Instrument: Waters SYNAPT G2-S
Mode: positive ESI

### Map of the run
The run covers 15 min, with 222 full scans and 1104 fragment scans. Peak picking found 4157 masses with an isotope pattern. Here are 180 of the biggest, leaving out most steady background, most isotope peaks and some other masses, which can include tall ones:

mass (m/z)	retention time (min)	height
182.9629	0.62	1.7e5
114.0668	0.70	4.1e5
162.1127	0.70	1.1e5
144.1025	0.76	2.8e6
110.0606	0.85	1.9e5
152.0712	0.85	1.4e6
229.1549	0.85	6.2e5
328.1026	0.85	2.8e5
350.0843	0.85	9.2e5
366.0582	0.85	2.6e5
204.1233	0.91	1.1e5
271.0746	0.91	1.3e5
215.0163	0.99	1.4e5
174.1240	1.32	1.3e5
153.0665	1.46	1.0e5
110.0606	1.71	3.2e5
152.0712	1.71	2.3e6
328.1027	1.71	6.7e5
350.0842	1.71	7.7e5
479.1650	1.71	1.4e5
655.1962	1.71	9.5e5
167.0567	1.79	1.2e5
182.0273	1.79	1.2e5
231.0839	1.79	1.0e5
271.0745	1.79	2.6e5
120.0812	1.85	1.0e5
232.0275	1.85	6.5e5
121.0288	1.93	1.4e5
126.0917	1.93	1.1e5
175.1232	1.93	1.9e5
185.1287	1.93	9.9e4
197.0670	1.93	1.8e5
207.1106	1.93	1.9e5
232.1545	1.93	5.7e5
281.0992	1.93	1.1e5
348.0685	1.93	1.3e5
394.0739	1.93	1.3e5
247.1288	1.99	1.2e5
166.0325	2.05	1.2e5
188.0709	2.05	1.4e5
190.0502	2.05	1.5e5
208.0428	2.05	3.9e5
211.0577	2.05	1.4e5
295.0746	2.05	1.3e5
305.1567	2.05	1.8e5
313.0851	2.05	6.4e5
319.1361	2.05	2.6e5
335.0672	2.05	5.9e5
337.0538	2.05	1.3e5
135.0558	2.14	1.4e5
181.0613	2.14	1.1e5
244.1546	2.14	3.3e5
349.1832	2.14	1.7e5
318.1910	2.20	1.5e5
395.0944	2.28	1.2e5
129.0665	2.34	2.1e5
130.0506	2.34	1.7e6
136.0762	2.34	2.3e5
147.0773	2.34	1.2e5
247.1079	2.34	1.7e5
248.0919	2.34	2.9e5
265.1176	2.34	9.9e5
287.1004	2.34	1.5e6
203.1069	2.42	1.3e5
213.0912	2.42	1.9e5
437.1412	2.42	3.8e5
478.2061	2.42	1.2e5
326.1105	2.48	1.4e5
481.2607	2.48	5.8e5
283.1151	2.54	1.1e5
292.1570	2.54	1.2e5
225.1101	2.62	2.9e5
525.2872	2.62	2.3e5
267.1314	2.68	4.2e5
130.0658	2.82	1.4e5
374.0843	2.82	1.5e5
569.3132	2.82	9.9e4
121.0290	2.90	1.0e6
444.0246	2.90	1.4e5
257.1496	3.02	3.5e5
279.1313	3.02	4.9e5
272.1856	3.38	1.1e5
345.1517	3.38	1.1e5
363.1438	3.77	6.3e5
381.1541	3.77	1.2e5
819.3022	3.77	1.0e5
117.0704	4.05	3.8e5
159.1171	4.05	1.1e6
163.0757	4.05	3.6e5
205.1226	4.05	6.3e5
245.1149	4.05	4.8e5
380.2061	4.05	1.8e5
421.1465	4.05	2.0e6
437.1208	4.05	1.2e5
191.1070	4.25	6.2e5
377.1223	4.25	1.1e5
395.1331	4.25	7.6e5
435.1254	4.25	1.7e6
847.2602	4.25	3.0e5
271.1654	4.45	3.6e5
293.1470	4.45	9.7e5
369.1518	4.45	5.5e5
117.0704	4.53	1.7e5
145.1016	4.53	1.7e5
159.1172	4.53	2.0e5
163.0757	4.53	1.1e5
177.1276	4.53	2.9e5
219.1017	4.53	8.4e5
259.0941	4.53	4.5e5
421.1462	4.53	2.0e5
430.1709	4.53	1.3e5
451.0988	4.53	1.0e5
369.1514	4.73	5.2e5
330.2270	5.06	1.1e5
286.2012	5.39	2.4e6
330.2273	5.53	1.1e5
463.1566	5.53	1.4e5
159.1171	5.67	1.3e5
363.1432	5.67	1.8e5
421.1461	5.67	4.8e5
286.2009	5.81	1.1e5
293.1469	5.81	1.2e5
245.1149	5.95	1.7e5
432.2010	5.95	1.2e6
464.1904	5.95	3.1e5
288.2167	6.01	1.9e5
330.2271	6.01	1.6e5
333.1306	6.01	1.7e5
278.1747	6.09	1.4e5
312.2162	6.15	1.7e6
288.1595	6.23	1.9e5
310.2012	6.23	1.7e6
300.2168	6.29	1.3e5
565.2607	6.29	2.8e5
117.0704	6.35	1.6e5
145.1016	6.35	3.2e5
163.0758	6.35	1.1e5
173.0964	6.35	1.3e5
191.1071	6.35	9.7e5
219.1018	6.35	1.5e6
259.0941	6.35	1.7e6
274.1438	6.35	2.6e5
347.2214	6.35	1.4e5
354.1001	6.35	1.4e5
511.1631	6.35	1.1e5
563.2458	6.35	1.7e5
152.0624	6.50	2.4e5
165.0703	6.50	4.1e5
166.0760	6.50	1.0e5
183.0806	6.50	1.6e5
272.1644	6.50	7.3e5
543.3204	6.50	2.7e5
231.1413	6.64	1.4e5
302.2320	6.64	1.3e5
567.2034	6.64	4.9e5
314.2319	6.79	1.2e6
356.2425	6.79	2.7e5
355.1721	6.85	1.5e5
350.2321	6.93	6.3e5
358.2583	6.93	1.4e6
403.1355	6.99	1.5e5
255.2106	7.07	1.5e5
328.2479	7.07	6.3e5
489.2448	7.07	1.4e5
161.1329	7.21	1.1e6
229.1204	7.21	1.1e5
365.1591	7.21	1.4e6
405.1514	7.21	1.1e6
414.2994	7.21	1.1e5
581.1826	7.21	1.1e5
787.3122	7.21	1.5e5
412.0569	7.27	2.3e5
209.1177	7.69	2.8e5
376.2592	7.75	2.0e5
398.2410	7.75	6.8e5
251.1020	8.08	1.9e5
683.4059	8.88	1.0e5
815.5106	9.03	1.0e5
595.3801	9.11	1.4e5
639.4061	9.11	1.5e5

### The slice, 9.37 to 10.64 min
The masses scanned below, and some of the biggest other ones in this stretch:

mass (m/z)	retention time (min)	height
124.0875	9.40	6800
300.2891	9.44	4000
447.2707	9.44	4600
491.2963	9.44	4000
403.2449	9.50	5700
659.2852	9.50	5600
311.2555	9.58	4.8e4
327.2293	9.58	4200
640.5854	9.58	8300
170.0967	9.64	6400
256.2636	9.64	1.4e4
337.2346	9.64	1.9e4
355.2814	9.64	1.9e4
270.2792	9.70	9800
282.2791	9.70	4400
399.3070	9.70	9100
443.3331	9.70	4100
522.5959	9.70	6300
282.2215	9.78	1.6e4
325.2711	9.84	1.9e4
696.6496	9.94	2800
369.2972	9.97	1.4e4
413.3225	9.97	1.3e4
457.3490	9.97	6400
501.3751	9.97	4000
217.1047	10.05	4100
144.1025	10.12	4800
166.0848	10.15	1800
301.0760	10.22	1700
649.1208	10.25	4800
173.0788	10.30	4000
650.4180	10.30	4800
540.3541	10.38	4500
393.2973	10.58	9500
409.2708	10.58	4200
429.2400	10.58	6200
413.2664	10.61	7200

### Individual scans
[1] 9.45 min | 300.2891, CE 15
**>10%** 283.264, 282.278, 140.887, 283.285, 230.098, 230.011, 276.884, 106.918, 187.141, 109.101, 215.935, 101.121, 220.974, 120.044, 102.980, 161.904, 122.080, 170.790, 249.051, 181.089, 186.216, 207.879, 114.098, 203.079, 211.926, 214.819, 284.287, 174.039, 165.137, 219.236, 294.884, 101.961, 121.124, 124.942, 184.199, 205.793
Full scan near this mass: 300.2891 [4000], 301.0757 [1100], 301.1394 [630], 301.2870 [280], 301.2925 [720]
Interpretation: The ion is C18H38NO2+. Some main peaks are unassigned, so the spectrum may be mixed.

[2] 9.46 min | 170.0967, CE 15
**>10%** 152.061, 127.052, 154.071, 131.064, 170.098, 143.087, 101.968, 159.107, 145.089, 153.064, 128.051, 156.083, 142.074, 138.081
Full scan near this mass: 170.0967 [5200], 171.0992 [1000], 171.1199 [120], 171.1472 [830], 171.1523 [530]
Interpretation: The ion is C12H12N+.

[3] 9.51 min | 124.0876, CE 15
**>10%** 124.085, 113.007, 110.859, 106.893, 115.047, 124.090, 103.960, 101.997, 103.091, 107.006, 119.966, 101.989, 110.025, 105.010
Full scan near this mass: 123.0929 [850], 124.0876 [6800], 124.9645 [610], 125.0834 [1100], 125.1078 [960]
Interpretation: Ion formula probably C6H10N3+. This scan alone may not settle the call. Some main peaks are unassigned, so the spectrum may be mixed.

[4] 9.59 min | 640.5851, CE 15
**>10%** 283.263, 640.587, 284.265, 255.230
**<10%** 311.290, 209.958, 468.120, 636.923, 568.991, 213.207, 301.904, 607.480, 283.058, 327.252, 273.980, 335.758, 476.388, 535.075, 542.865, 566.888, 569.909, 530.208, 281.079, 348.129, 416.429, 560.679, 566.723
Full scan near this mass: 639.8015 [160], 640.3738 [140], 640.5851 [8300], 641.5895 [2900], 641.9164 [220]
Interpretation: Ion formula probably C39H78NO5+. This scan alone may not settle the call. Confidence 0.85.
Peak formulas, by exact mass: 640.587 C39H78NO5+ precursor | 283.263 C18H35O2+ | 255.230 C16H31O2+

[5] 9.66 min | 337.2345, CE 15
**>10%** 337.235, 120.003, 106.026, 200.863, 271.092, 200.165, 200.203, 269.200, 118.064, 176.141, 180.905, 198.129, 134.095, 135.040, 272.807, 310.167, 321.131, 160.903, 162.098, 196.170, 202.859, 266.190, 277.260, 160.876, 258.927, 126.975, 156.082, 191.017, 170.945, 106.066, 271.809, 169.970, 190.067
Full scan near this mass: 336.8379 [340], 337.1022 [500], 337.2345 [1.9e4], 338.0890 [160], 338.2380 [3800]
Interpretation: Ion formula probably C18H34NaO4+. This ion alone may not settle the call. Some main peaks are unassigned, so the spectrum may be mixed.

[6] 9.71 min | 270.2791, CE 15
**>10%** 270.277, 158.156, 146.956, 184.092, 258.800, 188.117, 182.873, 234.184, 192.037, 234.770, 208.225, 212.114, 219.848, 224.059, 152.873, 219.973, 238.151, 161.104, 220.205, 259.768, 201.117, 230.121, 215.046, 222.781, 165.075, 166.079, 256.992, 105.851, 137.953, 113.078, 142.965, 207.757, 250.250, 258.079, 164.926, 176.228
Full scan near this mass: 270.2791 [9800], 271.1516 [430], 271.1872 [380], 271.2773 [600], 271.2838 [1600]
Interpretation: Ion formula probably C17H36NO+. Some main peaks are unassigned, so the spectrum may be mixed.

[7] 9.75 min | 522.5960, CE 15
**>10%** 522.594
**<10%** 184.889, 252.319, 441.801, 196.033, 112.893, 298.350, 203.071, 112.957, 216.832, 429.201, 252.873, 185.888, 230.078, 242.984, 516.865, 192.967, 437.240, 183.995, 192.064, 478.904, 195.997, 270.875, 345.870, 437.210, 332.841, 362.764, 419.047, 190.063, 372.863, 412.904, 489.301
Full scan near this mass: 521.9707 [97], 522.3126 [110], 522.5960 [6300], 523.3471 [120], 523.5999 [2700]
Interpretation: Ion formula probably C36H76N+. This scan alone may not settle the call.

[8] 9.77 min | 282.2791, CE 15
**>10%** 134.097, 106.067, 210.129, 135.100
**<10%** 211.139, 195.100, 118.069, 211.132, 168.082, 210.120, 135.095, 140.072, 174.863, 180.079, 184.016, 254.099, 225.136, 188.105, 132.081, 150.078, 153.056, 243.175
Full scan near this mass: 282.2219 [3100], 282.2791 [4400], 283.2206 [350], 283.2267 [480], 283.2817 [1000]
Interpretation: Ion formula probably C18H36NO+. The spectrum may be mixed.

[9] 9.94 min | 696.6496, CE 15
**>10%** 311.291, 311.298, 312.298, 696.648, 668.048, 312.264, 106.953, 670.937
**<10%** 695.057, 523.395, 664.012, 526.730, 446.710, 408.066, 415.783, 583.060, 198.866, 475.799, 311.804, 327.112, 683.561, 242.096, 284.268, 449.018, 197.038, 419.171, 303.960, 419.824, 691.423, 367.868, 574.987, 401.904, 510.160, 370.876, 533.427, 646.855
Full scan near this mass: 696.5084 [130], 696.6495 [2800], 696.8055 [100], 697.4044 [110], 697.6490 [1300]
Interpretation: Ion formula probably C43H86NO5+. Some main peaks are unassigned, so the spectrum may be mixed.

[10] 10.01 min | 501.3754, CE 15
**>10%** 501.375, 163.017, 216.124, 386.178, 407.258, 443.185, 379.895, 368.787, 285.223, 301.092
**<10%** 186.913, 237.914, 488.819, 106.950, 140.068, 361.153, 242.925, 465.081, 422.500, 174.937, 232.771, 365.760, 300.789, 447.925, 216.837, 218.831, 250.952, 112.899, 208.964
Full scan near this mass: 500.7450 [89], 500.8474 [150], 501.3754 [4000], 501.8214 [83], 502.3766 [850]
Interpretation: Ion formula probably C26H54NaO7+. This ion alone may not settle the call.

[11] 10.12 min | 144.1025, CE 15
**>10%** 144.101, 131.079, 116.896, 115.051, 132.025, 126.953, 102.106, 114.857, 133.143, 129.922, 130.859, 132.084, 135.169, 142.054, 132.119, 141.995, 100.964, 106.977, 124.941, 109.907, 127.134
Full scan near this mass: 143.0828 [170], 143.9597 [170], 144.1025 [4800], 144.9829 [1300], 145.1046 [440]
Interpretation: The ion is C7H14NO2+. This scan alone may not settle the call. Some main peaks are unassigned, so the spectrum may be mixed.

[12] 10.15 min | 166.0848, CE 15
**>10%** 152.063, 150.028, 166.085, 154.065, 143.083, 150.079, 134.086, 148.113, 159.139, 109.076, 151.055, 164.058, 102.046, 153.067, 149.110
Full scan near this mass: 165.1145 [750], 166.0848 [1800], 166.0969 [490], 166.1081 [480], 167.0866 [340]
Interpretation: Ion formula probably C7H13NNaO2+. This ion alone may not settle the call. Some main peaks are unassigned, so the spectrum may be mixed. The spectrum may be mixed.

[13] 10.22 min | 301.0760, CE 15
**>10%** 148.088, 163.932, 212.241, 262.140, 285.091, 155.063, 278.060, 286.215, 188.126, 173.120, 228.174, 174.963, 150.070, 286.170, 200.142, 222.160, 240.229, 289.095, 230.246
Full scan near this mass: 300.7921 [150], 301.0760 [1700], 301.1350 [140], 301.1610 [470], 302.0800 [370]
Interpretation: Ion formula probably C18H15NaOP+. This ion alone may not settle the call. Some main peaks are unassigned, so the spectrum may be mixed. The spectrum may be mixed.

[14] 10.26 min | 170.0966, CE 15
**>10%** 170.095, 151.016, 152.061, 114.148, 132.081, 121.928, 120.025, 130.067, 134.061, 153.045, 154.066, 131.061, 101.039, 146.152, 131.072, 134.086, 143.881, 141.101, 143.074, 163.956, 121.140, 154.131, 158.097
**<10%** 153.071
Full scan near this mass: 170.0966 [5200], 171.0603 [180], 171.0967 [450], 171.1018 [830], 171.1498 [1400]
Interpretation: The ion is C12H12N+. This scan alone may not settle the call.

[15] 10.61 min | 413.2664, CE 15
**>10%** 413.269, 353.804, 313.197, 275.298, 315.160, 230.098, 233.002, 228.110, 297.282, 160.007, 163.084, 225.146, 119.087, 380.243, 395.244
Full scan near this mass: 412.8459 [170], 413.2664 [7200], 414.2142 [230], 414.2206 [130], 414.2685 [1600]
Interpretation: The ion is C24H38NaO4+. This scan alone may not settle the call. Some main peaks are unassigned, so the spectrum may be mixed.

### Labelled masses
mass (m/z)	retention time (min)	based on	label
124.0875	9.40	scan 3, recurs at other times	tentatively C6H10N3+ (the spectrum may be mixed) (perhaps background, or a peak's tail)
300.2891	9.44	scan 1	probably C18H38NO2+ (the spectrum may be mixed)
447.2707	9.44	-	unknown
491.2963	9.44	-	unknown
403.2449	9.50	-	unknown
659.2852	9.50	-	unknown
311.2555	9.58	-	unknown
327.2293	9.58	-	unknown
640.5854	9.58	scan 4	tentatively C39H78NO5+
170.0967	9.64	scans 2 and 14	probably C12H12N+
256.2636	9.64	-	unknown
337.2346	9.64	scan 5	tentatively C18H34NaO4+ (the spectrum may be mixed)
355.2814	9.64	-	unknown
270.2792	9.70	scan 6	tentatively C17H36NO+ (the spectrum may be mixed)
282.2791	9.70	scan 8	tentatively C18H36NO+ (the spectrum may be mixed)
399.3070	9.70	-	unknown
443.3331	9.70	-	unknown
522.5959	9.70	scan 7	tentatively C36H76N+
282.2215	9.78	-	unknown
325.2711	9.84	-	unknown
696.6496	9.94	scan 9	tentatively C43H86NO5+ (the spectrum may be mixed)
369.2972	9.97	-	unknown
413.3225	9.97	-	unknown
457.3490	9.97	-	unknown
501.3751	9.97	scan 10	tentatively C26H54NaO7+
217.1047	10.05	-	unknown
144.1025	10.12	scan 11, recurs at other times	probably C7H14NO2+ (the spectrum may be mixed) (perhaps background, or a peak's tail)
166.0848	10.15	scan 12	tentatively C7H13NNaO2+ (the spectrum may be mixed)
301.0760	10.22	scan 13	tentatively C18H15NaOP+ (the spectrum may be mixed)
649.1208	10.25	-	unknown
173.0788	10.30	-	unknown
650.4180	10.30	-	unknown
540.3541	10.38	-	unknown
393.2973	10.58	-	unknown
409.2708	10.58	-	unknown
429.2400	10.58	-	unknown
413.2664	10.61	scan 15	probably C24H38NaO4+ (the spectrum may be mixed)